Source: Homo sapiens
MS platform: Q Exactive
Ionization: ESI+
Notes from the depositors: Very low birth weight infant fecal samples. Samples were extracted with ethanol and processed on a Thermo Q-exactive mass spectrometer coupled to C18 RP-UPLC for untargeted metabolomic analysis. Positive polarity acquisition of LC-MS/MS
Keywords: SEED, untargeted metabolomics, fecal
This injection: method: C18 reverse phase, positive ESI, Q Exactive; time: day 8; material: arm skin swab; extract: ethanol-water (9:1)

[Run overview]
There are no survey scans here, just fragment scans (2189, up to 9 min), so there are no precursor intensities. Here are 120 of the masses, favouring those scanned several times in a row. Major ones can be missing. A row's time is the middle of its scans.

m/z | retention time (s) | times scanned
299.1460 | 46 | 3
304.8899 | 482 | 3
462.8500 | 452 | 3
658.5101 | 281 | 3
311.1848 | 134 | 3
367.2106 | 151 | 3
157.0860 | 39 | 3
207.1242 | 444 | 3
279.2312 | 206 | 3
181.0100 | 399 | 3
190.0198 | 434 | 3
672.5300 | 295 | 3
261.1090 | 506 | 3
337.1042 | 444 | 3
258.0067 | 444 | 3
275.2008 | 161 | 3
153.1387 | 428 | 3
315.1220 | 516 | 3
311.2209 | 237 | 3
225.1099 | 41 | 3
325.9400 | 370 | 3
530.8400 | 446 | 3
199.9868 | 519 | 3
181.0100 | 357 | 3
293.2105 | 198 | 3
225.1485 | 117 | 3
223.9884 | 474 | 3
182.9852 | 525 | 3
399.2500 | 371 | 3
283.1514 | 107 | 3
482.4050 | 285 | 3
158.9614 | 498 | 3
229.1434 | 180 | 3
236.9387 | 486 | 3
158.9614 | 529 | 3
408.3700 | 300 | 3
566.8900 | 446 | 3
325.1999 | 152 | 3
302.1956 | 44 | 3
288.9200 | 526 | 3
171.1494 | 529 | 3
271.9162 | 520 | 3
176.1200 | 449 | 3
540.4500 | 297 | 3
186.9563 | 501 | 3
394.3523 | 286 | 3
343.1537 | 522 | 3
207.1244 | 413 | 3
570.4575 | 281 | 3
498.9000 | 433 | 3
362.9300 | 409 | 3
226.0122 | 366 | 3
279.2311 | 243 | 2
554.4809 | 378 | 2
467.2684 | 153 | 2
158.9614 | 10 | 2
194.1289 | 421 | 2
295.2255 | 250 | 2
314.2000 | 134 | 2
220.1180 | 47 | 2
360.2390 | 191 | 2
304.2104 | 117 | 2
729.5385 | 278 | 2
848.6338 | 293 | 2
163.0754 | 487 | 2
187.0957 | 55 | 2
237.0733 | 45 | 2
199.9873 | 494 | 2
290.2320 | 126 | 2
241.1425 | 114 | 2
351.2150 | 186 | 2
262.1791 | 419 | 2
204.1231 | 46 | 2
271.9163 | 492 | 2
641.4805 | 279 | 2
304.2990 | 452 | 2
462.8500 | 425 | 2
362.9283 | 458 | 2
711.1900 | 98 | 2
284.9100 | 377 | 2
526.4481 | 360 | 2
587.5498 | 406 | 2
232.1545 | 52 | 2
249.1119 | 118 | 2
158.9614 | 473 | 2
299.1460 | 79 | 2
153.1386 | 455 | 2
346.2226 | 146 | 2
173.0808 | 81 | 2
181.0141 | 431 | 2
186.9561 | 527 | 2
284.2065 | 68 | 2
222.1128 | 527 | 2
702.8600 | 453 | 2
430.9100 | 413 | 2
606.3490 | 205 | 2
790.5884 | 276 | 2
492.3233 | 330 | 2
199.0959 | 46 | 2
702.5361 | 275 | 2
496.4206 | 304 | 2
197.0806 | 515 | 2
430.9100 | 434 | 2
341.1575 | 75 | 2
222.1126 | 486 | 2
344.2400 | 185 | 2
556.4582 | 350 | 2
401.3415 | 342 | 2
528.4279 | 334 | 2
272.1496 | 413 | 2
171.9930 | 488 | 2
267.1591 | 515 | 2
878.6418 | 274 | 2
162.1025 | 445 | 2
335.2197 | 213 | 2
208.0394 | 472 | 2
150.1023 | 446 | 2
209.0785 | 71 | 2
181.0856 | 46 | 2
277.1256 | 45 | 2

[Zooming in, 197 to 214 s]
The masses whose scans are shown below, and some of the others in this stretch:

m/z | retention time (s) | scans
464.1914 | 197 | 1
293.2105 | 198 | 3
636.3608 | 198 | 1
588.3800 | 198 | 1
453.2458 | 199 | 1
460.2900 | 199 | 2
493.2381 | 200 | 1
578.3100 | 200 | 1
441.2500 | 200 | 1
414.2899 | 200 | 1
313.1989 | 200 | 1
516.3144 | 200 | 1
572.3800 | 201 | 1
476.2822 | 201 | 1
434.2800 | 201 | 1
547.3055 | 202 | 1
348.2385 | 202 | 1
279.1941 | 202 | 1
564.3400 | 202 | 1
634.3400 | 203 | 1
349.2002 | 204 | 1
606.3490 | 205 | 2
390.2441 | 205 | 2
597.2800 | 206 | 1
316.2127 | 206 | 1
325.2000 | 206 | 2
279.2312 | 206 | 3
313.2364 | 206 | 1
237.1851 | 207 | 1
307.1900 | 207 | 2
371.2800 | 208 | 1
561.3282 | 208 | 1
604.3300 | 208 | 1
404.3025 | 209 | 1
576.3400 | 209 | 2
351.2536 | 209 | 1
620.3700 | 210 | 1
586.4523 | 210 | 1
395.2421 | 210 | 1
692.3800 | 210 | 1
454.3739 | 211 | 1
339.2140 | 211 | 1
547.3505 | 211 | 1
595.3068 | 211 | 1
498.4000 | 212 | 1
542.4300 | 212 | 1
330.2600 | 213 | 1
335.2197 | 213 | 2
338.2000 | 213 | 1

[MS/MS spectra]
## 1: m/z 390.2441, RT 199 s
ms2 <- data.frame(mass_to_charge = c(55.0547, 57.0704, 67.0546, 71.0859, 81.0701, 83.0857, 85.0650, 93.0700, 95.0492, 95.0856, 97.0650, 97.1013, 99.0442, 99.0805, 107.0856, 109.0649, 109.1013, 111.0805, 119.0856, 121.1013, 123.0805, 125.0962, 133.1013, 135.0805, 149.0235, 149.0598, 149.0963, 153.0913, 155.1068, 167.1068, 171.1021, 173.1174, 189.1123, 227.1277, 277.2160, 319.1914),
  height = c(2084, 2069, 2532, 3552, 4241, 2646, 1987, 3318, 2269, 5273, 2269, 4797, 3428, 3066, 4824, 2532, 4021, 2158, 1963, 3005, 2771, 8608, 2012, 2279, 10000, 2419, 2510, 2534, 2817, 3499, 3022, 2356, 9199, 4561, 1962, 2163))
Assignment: Small ions: 171.1021 C9H15O3+, 133.1013 C10H13+, 119.0856 C9H11+, 109.1013 C8H13+, 107.0856 C8H11+, 97.1013 C7H13+, 95.0856 C7H11+, 93.0700 C7H9+, 83.0857 C6H11+, 81.0701 C6H9+, 71.0859 C5H11+, 67.0546 C5H7+, 57.0704 C4H9+, 55.0547 C4H7+.

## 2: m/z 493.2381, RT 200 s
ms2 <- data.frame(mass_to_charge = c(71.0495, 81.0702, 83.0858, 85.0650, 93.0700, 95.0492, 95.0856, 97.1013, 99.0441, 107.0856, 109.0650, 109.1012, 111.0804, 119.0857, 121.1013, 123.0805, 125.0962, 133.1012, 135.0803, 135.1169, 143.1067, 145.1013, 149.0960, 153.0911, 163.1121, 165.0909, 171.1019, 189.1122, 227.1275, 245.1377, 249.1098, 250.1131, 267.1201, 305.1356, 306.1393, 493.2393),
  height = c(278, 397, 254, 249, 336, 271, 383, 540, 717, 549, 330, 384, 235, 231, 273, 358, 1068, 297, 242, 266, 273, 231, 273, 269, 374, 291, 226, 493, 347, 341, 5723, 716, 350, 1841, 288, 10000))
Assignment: C24H38NaO9+; most likely C24H38O9 as [M+Na]+. No structure assigned. Confidence 0.86.
Peaks:
- m/z 71.0495 C4H7O+
- m/z 81.0702 C6H9+
- m/z 83.0858 C6H11+
- m/z 85.0650 C5H9O+
- m/z 93.0700 C7H9+
- m/z 95.0492 C6H7O+
- m/z 95.0856 C7H11+
- m/z 97.1013 C7H13+
- m/z 99.0441 C5H7O2+
- m/z 107.0856 C8H11+
- m/z 109.0650 C7H9O+
- m/z 109.1012 C8H13+
- m/z 111.0804 C7H11O+
- m/z 119.0857 C9H11+
- m/z 133.1012 C10H13+
- m/z 135.0803 C9H11O+
- m/z 135.1169 C10H15+
- m/z 143.1067 C8H15O2+
- m/z 145.1013 C11H13+
- m/z 149.0960 C10H13O+
- m/z 153.0911 C9H13O2+
- m/z 163.1121 C11H15O+
- m/z 165.0909 C10H13O2+
- m/z 189.1122 C9H17O4+
- m/z 227.1275 C12H19O4+
- m/z 245.1377 C12H21O5+
- m/z 249.1098 C12H18NaO4+
- m/z 267.1201 C12H20NaO5+
- m/z 305.1356 C15H22NaO5+
- m/z 493.2393 C24H38NaO9+ precursor

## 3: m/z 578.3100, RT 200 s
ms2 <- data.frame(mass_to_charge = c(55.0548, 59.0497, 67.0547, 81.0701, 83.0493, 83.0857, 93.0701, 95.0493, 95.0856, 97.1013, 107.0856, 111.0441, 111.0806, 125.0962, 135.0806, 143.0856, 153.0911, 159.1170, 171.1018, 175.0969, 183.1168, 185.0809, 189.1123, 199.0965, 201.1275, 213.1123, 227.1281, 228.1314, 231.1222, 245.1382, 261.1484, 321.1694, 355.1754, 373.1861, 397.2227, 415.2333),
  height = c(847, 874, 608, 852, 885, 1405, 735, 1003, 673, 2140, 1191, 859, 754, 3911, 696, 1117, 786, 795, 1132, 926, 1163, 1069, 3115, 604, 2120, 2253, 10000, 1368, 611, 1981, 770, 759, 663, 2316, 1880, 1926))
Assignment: Small ions: 159.1170 C12H15+, 143.0856 C11H11+, 107.0856 C8H11+, 97.1013 C7H13+, 95.0856 C7H11+, 93.0701 C7H9+, 83.0857 C6H11+, 81.0701 C6H9+, 67.0547 C5H7+, 59.0497 C3H7O+, 55.0548 C4H7+. Tentative formulas, best first: C27H49NO10P+ 0.25; C34H44NO7+ 0.13.

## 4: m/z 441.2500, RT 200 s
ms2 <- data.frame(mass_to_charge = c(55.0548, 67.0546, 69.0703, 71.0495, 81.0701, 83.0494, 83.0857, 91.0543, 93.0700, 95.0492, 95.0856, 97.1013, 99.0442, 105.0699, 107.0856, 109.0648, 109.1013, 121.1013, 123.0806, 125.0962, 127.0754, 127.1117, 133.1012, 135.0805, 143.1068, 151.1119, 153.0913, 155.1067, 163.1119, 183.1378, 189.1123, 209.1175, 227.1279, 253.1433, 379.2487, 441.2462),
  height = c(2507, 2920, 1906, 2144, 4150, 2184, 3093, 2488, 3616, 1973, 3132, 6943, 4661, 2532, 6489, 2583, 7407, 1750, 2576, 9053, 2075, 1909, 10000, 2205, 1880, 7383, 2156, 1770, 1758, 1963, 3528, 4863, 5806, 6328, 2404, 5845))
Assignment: Ion formula probably C23H37O8+. Confidence 0.56.
Peaks:
- m/z 55.0548 C4H7+
- m/z 67.0546 C5H7+
- m/z 69.0703 C5H9+
- m/z 71.0495 C4H7O+
- m/z 81.0701 C6H9+
- m/z 83.0494 C5H7O+
- m/z 83.0857 C6H11+
- m/z 91.0543 C7H7+
- m/z 93.0700 C7H9+
- m/z 95.0492 C6H7O+
- m/z 95.0856 C7H11+
- m/z 97.1013 C7H13+
- m/z 99.0442 C5H7O2+
- m/z 105.0699 C8H9+
- m/z 107.0856 C8H11+
- m/z 109.0648 C7H9O+
- m/z 109.1013 C8H13+
- m/z 127.0754 C7H11O2+
- m/z 127.1117 C8H15O+
- m/z 133.1012 C10H13+
- m/z 135.0805 C9H11O+
- m/z 143.1068 C8H15O2+
- m/z 151.1119 C10H15O+
- m/z 153.0913 C9H13O2+
- m/z 155.1067 C9H15O2+
- m/z 163.1119 C11H15O+
- m/z 183.1378 C11H19O2+
- m/z 189.1123 C9H17O4+
- m/z 209.1175 C12H17O3+
- m/z 227.1279 C12H19O4+
- m/z 253.1433 C14H21O4+
- m/z 379.2487 C22H35O5+ (CH2O3 lost)
- m/z 441.2462 C23H37O8+ precursor

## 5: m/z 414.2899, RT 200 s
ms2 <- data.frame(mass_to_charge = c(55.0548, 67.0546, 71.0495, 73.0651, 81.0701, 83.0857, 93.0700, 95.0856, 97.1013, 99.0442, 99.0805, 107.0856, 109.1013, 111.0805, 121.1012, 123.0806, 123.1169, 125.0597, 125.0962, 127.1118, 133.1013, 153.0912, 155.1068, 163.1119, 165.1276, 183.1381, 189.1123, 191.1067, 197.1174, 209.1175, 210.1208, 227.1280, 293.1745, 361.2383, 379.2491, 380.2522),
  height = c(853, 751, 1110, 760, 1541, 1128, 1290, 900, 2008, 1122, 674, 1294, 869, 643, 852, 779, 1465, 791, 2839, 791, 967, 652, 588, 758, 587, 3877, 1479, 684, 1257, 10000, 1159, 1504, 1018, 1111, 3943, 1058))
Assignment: Small ions: 133.1013 C10H13+, 123.1169 C9H15+, 109.1013 C8H13+, 107.0856 C8H11+, 97.1013 C7H13+, 95.0856 C7H11+, 93.0700 C7H9+, 83.0857 C6H11+, 81.0701 C6H9+, 73.0651 C4H9O+, 71.0495 C4H7O+, 67.0546 C5H7+, 55.0548 C4H7+.

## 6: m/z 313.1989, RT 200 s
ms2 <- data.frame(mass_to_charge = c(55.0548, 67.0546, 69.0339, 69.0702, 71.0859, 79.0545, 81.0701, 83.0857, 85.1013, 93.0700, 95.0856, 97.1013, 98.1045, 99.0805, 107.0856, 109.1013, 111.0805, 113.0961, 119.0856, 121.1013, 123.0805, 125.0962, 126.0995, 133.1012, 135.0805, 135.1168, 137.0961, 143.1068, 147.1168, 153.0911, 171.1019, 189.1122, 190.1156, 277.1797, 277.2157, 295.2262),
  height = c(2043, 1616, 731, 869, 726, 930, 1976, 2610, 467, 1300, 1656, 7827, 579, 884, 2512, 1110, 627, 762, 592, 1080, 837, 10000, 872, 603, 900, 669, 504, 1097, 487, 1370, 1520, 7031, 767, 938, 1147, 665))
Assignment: Ion formula probably C17H29O5+. Confidence 0.88.
Peaks:
- m/z 55.0548 C4H7+
- m/z 67.0546 C5H7+
- m/z 69.0339 C4H5O+
- m/z 69.0702 C5H9+
- m/z 71.0859 C5H11+
- m/z 79.0545 C6H7+
- m/z 81.0701 C6H9+
- m/z 83.0857 C6H11+
- m/z 85.1013 C6H13+
- m/z 93.0700 C7H9+
- m/z 95.0856 C7H11+
- m/z 97.1013 C7H13+
- m/z 99.0805 C6H11O+
- m/z 107.0856 C8H11+
- m/z 109.1013 C8H13+
- m/z 111.0805 C7H11O+
- m/z 113.0961 C7H13O+
- m/z 119.0856 C9H11+
- m/z 133.1012 C10H13+
- m/z 135.0805 C9H11O+
- m/z 135.1168 C10H15+
- m/z 137.0961 C9H13O+
- m/z 143.1068 C8H15O2+
- m/z 147.1168 C11H15+
- m/z 153.0911 C9H13O2+
- m/z 171.1019 C9H15O3+
- m/z 189.1122 C9H17O4+
- m/z 277.1797 C17H25O3+ (2 H2O lost)

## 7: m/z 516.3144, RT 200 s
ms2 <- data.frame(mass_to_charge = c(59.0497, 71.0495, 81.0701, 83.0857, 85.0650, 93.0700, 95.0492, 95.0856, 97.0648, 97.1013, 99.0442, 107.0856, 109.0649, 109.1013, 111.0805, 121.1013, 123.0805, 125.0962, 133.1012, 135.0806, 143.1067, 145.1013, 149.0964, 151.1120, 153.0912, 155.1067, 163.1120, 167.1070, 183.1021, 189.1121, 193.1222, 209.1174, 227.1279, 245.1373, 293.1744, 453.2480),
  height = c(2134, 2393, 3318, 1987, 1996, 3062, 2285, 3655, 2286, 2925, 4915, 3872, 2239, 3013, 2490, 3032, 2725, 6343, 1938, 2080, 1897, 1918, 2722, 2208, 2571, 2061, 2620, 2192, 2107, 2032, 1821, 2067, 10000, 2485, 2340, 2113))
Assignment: Ion formula probably C26H46NO9+. Confidence 0.51.
Peaks:
- m/z 59.0497 C3H7O+
- m/z 71.0495 C4H7O+
- m/z 81.0701 C6H9+
- m/z 83.0857 C6H11+
- m/z 85.0650 C5H9O+
- m/z 93.0700 C7H9+
- m/z 95.0492 C6H7O+
- m/z 95.0856 C7H11+
- m/z 97.0648 C6H9O+
- m/z 97.1013 C7H13+
- m/z 99.0442 C5H7O2+
- m/z 107.0856 C8H11+
- m/z 109.0649 C7H9O+
- m/z 109.1013 C8H13+
- m/z 111.0805 C7H11O+
- m/z 133.1012 C10H13+
- m/z 135.0806 C9H11O+
- m/z 143.1067 C8H15O2+
- m/z 145.1013 C11H13+
- m/z 149.0964 C10H13O+
- m/z 151.1120 C10H15O+
- m/z 153.0912 C9H13O2+
- m/z 155.1067 C9H15O2+
- m/z 163.1120 C11H15O+
- m/z 167.1070 C10H15O2+
- m/z 183.1021 C10H15O3+
- m/z 189.1121 C9H17O4+
- m/z 193.1222 C12H17O2+
- m/z 209.1174 C12H17O3+
- m/z 227.1279 C12H19O4+
- m/z 245.1373 C12H21O5+
- m/z 293.1744 C17H25O4+
- m/z 453.2480 C24H37O8+
Ranked candidates for C26H42O9 [M+NH4]+:
- Pseudomonic acid D, CC(=CC(=O)OCCCCC=CCCC(=O)O)CC1OCC(CC2OC2C(C)C(C)O)C(O)C1O (0.43)
- something else (0.57)

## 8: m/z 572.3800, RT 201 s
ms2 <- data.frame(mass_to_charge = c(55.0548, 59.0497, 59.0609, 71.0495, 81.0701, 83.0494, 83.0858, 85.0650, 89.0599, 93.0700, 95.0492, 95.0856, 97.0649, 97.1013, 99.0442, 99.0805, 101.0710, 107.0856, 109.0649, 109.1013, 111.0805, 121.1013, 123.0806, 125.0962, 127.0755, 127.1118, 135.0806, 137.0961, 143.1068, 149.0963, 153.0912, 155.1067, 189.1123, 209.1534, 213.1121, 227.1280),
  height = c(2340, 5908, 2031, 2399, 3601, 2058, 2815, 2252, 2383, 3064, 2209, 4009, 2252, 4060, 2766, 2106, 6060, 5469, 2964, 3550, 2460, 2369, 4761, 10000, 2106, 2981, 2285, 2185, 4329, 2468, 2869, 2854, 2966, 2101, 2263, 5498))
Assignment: Small ions: 109.1013 C8H13+, 107.0856 C8H11+, 101.0710 C4H9N2O+, 97.1013 C7H13+, 95.0856 C7H11+, 93.0700 C7H9+, 89.0599 C4H9O2+, 83.0858 C6H11+, 83.0494 C5H7O+, 81.0701 C6H9+, 71.0495 C4H7O+, 59.0609 C2H7N2+, 59.0497 C3H7O+, 55.0548 C4H7+. Often a marker: 89.0599 (polyethylene glycol unit); isomers are possible.

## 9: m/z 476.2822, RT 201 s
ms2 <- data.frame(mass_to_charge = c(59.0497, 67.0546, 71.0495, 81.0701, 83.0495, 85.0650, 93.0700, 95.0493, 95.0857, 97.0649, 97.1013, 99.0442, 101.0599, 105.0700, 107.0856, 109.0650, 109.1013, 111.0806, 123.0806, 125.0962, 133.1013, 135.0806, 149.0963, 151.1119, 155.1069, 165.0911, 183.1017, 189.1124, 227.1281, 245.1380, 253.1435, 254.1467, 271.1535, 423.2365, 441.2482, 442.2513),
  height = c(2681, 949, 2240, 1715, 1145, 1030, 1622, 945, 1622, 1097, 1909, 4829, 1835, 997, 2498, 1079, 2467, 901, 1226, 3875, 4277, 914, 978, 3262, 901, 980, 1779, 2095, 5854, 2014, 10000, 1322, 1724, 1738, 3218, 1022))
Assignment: C23H42NO9+; most likely C23H38O9 as [M+NH4]+. No structure assigned. A better scan would help confirm this. Confidence 0.83.
Peaks:
- m/z 59.0497 C3H7O+
- m/z 67.0546 C5H7+
- m/z 71.0495 C4H7O+
- m/z 81.0701 C6H9+
- m/z 83.0495 C5H7O+
- m/z 85.0650 C5H9O+
- m/z 93.0700 C7H9+
- m/z 95.0493 C6H7O+
- m/z 95.0857 C7H11+
- m/z 97.0649 C6H9O+
- m/z 97.1013 C7H13+
- m/z 99.0442 C5H7O2+
- m/z 101.0599 C5H9O2+
- m/z 105.0700 C8H9+
- m/z 107.0856 C8H11+
- m/z 109.0650 C7H9O+
- m/z 109.1013 C8H13+
- m/z 111.0806 C7H11O+
- m/z 133.1013 C10H13+
- m/z 135.0806 C9H11O+
- m/z 149.0963 C10H13O+
- m/z 151.1119 C10H15O+
- m/z 155.1069 C9H15O2+
- m/z 165.0911 C10H13O2+
- m/z 183.1017 C10H15O3+
- m/z 189.1124 C9H17O4+
- m/z 227.1281 C12H19O4+
- m/z 245.1380 C12H21O5+
- m/z 253.1435 C14H21O4+
- m/z 271.1535 C14H23O5+
- m/z 423.2365 C23H35O7+ (2 H2O + NH3 lost)
- m/z 441.2482 C23H37O8+ (H2O + NH3 lost)

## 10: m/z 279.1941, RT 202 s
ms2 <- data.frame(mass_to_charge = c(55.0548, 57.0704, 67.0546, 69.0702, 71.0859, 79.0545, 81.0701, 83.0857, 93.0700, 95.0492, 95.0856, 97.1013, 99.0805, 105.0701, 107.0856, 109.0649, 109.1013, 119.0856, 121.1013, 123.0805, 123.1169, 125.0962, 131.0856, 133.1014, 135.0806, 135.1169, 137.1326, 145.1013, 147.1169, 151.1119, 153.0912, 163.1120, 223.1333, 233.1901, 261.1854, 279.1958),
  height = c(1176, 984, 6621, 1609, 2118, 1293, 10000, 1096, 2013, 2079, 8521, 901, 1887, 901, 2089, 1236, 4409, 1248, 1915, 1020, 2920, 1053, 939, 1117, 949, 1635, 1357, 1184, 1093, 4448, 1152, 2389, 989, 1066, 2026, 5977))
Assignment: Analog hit: FA 17:2;O | [M+H-H2O]+ | delta +13.9793 | +O -H2. That gives C17H27O3+. Most simply CH2 oxidized to a carbonyl, position undetermined. Treat the relationship as a lead only.
Peaks:
- m/z 55.0548 C4H7+
- m/z 57.0704 C4H9+
- m/z 67.0546 C5H7+
- m/z 69.0702 C5H9+
- m/z 71.0859 C5H11+
- m/z 79.0545 C6H7+
- m/z 81.0701 C6H9+
- m/z 83.0857 C6H11+
- m/z 93.0700 C7H9+
- m/z 95.0492 C6H7O+
- m/z 95.0856 C7H11+
- m/z 97.1013 C7H13+
- m/z 99.0805 C6H11O+
- m/z 105.0701 C8H9+
- m/z 107.0856 C8H11+
- m/z 109.0649 C7H9O+
- m/z 109.1013 C8H13+
- m/z 119.0856 C9H11+
- m/z 123.1169 C9H15+
- m/z 131.0856 C10H11+
- m/z 133.1014 C10H13+
- m/z 135.0806 C9H11O+
- m/z 135.1169 C10H15+
- m/z 137.1326 C10H17+
- m/z 145.1013 C11H13+
- m/z 147.1169 C11H15+
- m/z 151.1119 C10H15O+
- m/z 163.1120 C11H15O+
- m/z 279.1958 C17H27O3+ precursor

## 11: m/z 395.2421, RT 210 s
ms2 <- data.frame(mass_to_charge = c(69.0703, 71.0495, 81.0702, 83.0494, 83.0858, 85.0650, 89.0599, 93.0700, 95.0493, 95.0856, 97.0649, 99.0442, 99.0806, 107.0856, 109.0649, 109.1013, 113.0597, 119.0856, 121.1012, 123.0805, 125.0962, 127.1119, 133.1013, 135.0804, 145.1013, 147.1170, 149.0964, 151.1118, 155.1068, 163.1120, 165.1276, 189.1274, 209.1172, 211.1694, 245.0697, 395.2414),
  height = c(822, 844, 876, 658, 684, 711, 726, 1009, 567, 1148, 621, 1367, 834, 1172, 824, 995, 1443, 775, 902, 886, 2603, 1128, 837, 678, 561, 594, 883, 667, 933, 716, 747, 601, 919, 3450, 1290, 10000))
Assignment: Small ions: 147.1170 C11H15+, 145.1013 C11H13+, 133.1013 C10H13+, 119.0856 C9H11+, 109.1013 C8H13+, 107.0856 C8H11+, 95.0856 C7H11+, 93.0700 C7H9+, 89.0599 C4H9O2+, 83.0858 C6H11+, 81.0702 C6H9+, 71.0495 C4H7O+, 69.0703 C5H9+. Often a marker: 89.0599 (polyethylene glycol unit); isomers are possible. Tentative formulas, best first: C22H35O6+ 0.50.

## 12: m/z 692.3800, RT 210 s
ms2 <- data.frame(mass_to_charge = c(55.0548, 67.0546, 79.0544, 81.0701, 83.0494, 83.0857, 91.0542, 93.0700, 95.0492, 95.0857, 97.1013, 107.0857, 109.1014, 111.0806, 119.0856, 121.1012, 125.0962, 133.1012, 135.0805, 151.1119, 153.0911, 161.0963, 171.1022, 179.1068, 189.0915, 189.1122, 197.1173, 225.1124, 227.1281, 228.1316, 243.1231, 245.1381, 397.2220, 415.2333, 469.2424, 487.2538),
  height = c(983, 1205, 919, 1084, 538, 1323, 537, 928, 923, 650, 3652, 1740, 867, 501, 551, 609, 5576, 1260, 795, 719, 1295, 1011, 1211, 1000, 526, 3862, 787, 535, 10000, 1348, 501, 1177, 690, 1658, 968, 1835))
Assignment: Small ions: 171.1022 C9H15O3+, 133.1012 C10H13+, 119.0856 C9H11+, 109.1014 C8H13+, 107.0857 C8H11+, 97.1013 C7H13+, 95.0857 C7H11+, 93.0700 C7H9+, 91.0542 C7H7+, 83.0857 C6H11+, 81.0701 C6H9+, 79.0544 C6H7+, 67.0546 C5H7+, 55.0548 C4H7+. Tentative formulas, best first: C40H54NO9+ 0.10.

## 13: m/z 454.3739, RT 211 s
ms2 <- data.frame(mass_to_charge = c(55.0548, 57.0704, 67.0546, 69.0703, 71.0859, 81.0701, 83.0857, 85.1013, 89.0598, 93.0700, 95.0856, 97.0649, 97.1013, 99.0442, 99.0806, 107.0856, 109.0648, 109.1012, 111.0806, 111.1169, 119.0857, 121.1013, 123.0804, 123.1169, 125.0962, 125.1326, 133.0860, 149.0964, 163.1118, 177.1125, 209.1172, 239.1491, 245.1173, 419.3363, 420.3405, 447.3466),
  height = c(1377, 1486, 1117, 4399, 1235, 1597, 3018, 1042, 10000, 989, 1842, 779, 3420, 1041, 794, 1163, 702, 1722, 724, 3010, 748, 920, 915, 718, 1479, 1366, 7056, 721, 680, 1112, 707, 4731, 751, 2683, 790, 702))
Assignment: C23H52NO7+; most likely C23H48O7 as [M+NH4]+. No structure assigned. Confidence 0.83.
Peaks:
- m/z 55.0548 C4H7+
- m/z 57.0704 C4H9+
- m/z 67.0546 C5H7+
- m/z 69.0703 C5H9+
- m/z 71.0859 C5H11+
- m/z 81.0701 C6H9+
- m/z 83.0857 C6H11+
- m/z 85.1013 C6H13+
- m/z 89.0598 C4H9O2+
- m/z 93.0700 C7H9+
- m/z 95.0856 C7H11+
- m/z 97.0649 C6H9O+
- m/z 97.1013 C7H13+
- m/z 99.0442 C5H7O2+
- m/z 99.0806 C6H11O+
- m/z 107.0856 C8H11+
- m/z 109.0648 C7H9O+
- m/z 109.1012 C8H13+
- m/z 111.0806 C7H11O+
- m/z 111.1169 C8H15+
- m/z 119.0857 C9H11+
- m/z 123.1169 C9H15+
- m/z 125.1326 C9H17+
- m/z 133.0860 C6H13O3+
- m/z 149.0964 C10H13O+
- m/z 163.1118 C11H15O+
- m/z 177.1125 C8H17O4+
- m/z 209.1172 C12H17O3+
- m/z 239.1491 C10H23O6+
- m/z 419.3363 C23H47O6+ (H2O + NH3 lost)

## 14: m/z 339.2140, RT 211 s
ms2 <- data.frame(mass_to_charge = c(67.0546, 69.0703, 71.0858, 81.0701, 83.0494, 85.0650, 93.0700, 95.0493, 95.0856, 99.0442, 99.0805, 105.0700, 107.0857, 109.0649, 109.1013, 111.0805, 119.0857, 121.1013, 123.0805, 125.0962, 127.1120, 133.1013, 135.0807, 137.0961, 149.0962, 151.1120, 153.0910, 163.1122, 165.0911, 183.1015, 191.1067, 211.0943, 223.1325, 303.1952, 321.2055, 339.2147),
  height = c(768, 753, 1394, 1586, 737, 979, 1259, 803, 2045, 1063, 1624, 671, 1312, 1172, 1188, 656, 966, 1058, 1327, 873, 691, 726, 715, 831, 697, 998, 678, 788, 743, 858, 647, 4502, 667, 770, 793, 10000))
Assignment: C19H31O5+; most likely C19H30O5 as [M+H]+. No structure assigned. A better scan would help confirm this. Confidence 0.76.
Peaks:
- m/z 67.0546 C5H7+
- m/z 69.0703 C5H9+
- m/z 71.0858 C5H11+
- m/z 81.0701 C6H9+
- m/z 83.0494 C5H7O+
- m/z 85.0650 C5H9O+
- m/z 93.0700 C7H9+
- m/z 95.0493 C6H7O+
- m/z 95.0856 C7H11+
- m/z 99.0442 C5H7O2+
- m/z 99.0805 C6H11O+
- m/z 105.0700 C8H9+
- m/z 107.0857 C8H11+
- m/z 109.0649 C7H9O+
- m/z 109.1013 C8H13+
- m/z 111.0805 C7H11O+
- m/z 119.0857 C9H11+
- m/z 127.1120 C8H15O+
- m/z 133.1013 C10H13+
- m/z 135.0807 C9H11O+
- m/z 137.0961 C9H13O+
- m/z 149.0962 C10H13O+
- m/z 151.1120 C10H15O+
- m/z 153.0910 C9H13O2+
- m/z 163.1122 C11H15O+
- m/z 165.0911 C10H13O2+
- m/z 183.1015 C10H15O3+
- m/z 191.1067 C12H15O2+
- m/z 223.1325 C13H19O3+
- m/z 303.1952 C19H27O3+ (2 H2O lost)
- m/z 321.2055 C19H29O4+ (H2O lost)
- m/z 339.2147 C19H31O5+ precursor
Ranked candidates for C19H30O5 [M+H]+:
- idebenone, COC1=C(OC)C(=O)C(CCCCCCCCCCO)=C(C)C1=O (0.22)
- something else (0.78)

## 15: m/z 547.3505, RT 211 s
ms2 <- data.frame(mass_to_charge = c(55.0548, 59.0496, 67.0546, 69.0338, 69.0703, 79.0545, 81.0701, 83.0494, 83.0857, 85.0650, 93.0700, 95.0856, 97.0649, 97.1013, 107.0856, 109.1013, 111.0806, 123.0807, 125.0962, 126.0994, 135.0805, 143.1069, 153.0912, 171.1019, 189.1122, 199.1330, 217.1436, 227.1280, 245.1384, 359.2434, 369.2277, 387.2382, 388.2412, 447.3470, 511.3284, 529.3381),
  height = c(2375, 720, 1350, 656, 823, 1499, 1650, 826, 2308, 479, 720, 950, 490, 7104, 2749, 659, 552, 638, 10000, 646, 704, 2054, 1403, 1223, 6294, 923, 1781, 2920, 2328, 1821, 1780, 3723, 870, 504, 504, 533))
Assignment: Ion formula probably C28H51O10+. This ion alone may not settle the call. Confidence 0.72.
Peaks:
- m/z 55.0548 C4H7+
- m/z 59.0496 C3H7O+
- m/z 67.0546 C5H7+
- m/z 69.0338 C4H5O+
- m/z 69.0703 C5H9+
- m/z 79.0545 C6H7+
- m/z 81.0701 C6H9+
- m/z 83.0494 C5H7O+
- m/z 83.0857 C6H11+
- m/z 85.0650 C5H9O+
- m/z 93.0700 C7H9+
- m/z 95.0856 C7H11+
- m/z 97.0649 C6H9O+
- m/z 97.1013 C7H13+
- m/z 107.0856 C8H11+
- m/z 109.1013 C8H13+
- m/z 111.0806 C7H11O+
- m/z 135.0805 C9H11O+
- m/z 143.1069 C8H15O2+
- m/z 153.0912 C9H13O2+
- m/z 171.1019 C9H15O3+
- m/z 189.1122 C9H17O4+
- m/z 199.1330 C11H19O3+
- m/z 217.1436 C11H21O4+
- m/z 227.1280 C12H19O4+
- m/z 245.1384 C12H21O5+
- m/z 359.2434 C19H35O6+
- m/z 369.2277 C20H33O6+
- m/z 387.2382 C20H35O7+
- m/z 511.3284 C28H47O8+ (2 H2O lost)
- m/z 529.3381 C28H49O9+ (H2O lost)

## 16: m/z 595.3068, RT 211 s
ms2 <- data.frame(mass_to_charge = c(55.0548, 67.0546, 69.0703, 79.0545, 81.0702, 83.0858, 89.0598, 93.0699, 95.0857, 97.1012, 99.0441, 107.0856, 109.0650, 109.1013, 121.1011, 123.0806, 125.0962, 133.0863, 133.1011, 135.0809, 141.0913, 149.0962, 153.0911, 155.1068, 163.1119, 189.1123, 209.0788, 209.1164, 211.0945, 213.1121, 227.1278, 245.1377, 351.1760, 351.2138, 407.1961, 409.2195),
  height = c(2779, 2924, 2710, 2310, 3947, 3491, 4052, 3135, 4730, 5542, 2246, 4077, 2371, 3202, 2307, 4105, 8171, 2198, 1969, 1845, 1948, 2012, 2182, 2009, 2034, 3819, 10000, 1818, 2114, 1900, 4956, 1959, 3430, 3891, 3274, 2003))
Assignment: Small ions: 135.0809 C9H11O+, 133.1011 C10H13+, 133.0863 C6H13O3+, 109.1013 C8H13+, 107.0856 C8H11+, 97.1012 C7H13+, 95.0857 C7H11+, 93.0699 C7H9+, 89.0598 C4H9O2+, 83.0858 C6H11+, 81.0702 C6H9+, 79.0545 C6H7+, 69.0703 C5H9+, 67.0546 C5H7+, 55.0548 C4H7+. Often a marker: 133.0863 (polyethylene glycol unit), 89.0598 (polyethylene glycol unit); isomers are possible.

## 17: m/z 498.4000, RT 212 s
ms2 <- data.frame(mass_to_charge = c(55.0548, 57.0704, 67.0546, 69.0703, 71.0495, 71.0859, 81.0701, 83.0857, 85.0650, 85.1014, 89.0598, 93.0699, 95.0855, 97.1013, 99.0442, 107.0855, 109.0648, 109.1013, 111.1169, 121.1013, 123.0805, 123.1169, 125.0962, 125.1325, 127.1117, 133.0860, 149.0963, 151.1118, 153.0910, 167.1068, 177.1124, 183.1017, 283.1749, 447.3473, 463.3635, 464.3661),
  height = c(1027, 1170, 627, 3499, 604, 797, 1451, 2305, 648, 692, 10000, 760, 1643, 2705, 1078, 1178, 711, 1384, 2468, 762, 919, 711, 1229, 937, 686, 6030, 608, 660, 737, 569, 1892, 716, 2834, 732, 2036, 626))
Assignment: C25H56NO8+; most likely C25H52O8 as [M+NH4]+. No structure assigned. Confidence 0.87.
Peaks:
- m/z 55.0548 C4H7+
- m/z 57.0704 C4H9+
- m/z 67.0546 C5H7+
- m/z 69.0703 C5H9+
- m/z 71.0495 C4H7O+
- m/z 71.0859 C5H11+
- m/z 81.0701 C6H9+
- m/z 83.0857 C6H11+
- m/z 85.0650 C5H9O+
- m/z 85.1014 C6H13+
- m/z 89.0598 C4H9O2+
- m/z 93.0699 C7H9+
- m/z 95.0855 C7H11+
- m/z 97.1013 C7H13+
- m/z 99.0442 C5H7O2+
- m/z 107.0855 C8H11+
- m/z 109.0648 C7H9O+
- m/z 109.1013 C8H13+
- m/z 111.1169 C8H15+
- m/z 123.1169 C9H15+
- m/z 125.1325 C9H17+
- m/z 127.1117 C8H15O+
- m/z 133.0860 C6H13O3+
- m/z 149.0963 C10H13O+
- m/z 151.1118 C10H15O+
- m/z 153.0910 C9H13O2+
- m/z 167.1068 C10H15O2+
- m/z 177.1124 C8H17O4+
- m/z 183.1017 C10H15O3+
- m/z 283.1749 C12H27O7+
- m/z 463.3635 C25H51O7+ (H2O + NH3 lost)
Ranked candidates for C25H52O8 [M+NH4]+:
- CCCCCCCCCCCC(O)COCCOCCOCCOCCOCCOCCO (in silico) (0.10)
- CCCCCCCCCCCOCCOCCOCCOCCOCCOCCOCCO (0.04)
- something else (0.86)

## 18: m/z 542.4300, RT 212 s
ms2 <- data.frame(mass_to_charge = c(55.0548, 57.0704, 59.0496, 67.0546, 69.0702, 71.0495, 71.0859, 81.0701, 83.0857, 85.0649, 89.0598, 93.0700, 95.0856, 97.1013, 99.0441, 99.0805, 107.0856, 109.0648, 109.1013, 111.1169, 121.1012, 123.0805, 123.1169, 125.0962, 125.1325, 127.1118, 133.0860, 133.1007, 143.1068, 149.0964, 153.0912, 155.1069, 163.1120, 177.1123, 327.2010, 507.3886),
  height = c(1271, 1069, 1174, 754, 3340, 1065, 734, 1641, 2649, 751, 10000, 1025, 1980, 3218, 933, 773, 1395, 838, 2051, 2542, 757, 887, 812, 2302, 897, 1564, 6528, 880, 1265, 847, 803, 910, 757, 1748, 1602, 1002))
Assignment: [M+NH4]+ of C27H56O9; a weak lead is CCCCCCCCCCCOCCOCCOCCOCCOCCOCCOCCOCCO or something close to it. Confidence 0.51. Likely class: Organooxygen compounds.
Peaks:
- m/z 55.0548 C4H7+
- m/z 57.0704 C4H9+
- m/z 59.0496 C3H7O+
- m/z 67.0546 C5H7+
- m/z 69.0702 C5H9+
- m/z 71.0495 C4H7O+
- m/z 71.0859 C5H11+
- m/z 81.0701 C6H9+
- m/z 83.0857 C6H11+
- m/z 85.0649 C5H9O+
- m/z 89.0598 C4H9O2+
- m/z 93.0700 C7H9+
- m/z 95.0856 C7H11+
- m/z 97.1013 C7H13+
- m/z 99.0441 C5H7O2+
- m/z 99.0805 C6H11O+
- m/z 107.0856 C8H11+
- m/z 109.0648 C7H9O+
- m/z 109.1013 C8H13+
- m/z 111.1169 C8H15+
- m/z 123.1169 C9H15+
- m/z 125.1325 C9H17+
- m/z 127.1118 C8H15O+
- m/z 133.0860 C6H13O3+
- m/z 133.1007 C10H13+
- m/z 143.1068 C8H15O2+
- m/z 149.0964 C10H13O+
- m/z 153.0912 C9H13O2+
- m/z 155.1069 C9H15O2+
- m/z 163.1120 C11H15O+
- m/z 177.1123 C8H17O4+
- m/z 327.2010 C14H31O8+
- m/z 507.3886 C27H55O8+ (H2O + NH3 lost)
Ranked candidates for C27H56O9 [M+NH4]+:
- CCCCCCCCCCCOCCOCCOCCOCCOCCOCCOCCOCCO (0.27)
- something else (0.73)

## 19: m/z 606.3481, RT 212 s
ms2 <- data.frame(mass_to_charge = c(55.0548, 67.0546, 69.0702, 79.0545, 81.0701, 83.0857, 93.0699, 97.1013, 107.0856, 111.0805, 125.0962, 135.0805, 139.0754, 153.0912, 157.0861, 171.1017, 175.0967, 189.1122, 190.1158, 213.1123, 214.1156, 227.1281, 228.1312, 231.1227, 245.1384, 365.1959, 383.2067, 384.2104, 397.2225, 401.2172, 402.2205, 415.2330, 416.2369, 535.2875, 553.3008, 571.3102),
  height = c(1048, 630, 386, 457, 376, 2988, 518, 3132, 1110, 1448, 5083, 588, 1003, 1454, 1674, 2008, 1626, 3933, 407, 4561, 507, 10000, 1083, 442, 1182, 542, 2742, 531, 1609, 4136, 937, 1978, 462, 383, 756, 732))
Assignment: Ion formula probably C29H52NO12+.
Peaks:
- m/z 55.0548 C4H7+
- m/z 67.0546 C5H7+
- m/z 79.0545 C6H7+
- m/z 83.0857 C6H11+
- m/z 93.0699 C7H9+
- m/z 97.1013 C7H13+
- m/z 107.0856 C8H11+
- m/z 111.0805 C7H11O+
- m/z 135.0805 C9H11O+
- m/z 139.0754 C8H11O2+
- m/z 153.0912 C9H13O2+
- m/z 157.0861 C8H13O3+
- m/z 171.1017 C9H15O3+
- m/z 175.0967 C8H15O4+
- m/z 189.1122 C9H17O4+
- m/z 213.1123 C11H17O4+
- m/z 227.1281 C12H19O4+
- m/z 231.1227 C11H19O5+
- m/z 245.1384 C12H21O5+
- m/z 383.2067 C20H31O7+
- m/z 397.2225 C21H33O7+
- m/z 401.2172 C20H33O8+
- m/z 415.2330 C21H35O8+
- m/z 553.3008 C29H45O10+ (2 H2O + NH3 lost)
- m/z 571.3102 C29H47O11+ (H2O + NH3 lost)

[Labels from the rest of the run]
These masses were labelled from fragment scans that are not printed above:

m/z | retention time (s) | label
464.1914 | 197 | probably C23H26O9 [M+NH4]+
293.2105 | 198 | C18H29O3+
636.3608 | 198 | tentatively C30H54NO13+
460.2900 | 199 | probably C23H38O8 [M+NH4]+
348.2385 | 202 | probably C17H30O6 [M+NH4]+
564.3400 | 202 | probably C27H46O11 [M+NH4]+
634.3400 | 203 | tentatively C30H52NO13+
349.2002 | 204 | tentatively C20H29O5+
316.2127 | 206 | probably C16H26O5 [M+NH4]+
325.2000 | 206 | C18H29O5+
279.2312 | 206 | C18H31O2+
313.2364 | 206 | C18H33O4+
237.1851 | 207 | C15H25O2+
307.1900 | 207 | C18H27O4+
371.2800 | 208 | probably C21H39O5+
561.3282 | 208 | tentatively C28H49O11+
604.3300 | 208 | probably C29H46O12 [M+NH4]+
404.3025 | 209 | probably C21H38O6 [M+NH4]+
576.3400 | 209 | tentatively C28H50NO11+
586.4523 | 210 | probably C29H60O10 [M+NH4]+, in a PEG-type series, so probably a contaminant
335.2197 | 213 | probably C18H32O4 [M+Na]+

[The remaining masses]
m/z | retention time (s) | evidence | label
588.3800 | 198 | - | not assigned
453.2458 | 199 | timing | probably [M+H-H2O]+ of the molecule that gives 493.2381 (C24H38O9)
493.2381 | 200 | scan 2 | probably C24H38O9 [M+Na]+
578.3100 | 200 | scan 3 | not assigned
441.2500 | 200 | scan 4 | tentatively C23H37O8+
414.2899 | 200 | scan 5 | not assigned
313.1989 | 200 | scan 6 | tentatively C17H29O5+
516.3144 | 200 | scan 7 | tentatively C26H46NO9+
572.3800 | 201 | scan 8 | not assigned
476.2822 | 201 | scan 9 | probably C23H38O9 [M+NH4]+
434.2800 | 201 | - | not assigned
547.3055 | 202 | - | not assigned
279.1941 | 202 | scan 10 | C17H27O3+
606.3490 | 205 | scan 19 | tentatively C29H52NO12+
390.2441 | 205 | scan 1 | not assigned
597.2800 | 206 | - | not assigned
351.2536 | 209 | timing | probably [M+H-2H2O]+ of the molecule that gives 404.3025 (C21H38O6)
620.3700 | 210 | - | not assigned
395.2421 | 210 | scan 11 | not assigned
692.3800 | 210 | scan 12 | not assigned
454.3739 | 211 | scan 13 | probably C23H48O7 [M+NH4]+, in a PEG-type series, so probably a contaminant
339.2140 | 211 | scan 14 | probably C19H30O5 [M+H]+
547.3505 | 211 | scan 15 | tentatively C28H51O10+
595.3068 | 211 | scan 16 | not assigned
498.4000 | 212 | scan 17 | probably C25H52O8 [M+NH4]+, in a PEG-type series, so probably a contaminant
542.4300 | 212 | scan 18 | tentatively CCCCCCCCCCCOCCOCCOCCOCCOCCOCCOCCOCCO or an isomer, C27H56O9 [M+NH4]+, usually a lab contaminant
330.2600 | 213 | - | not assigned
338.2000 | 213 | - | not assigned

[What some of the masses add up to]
- At 200 s, 2 masses probably come from one molecule, C24H38O9: 493.2381 [M+Na]+ and 453.2458 [M+H-H2O]+.
- At 209 s, 2 masses probably come from one molecule, C21H38O6: 404.3025 [M+NH4]+ and 351.2536 [M+H-2H2O]+.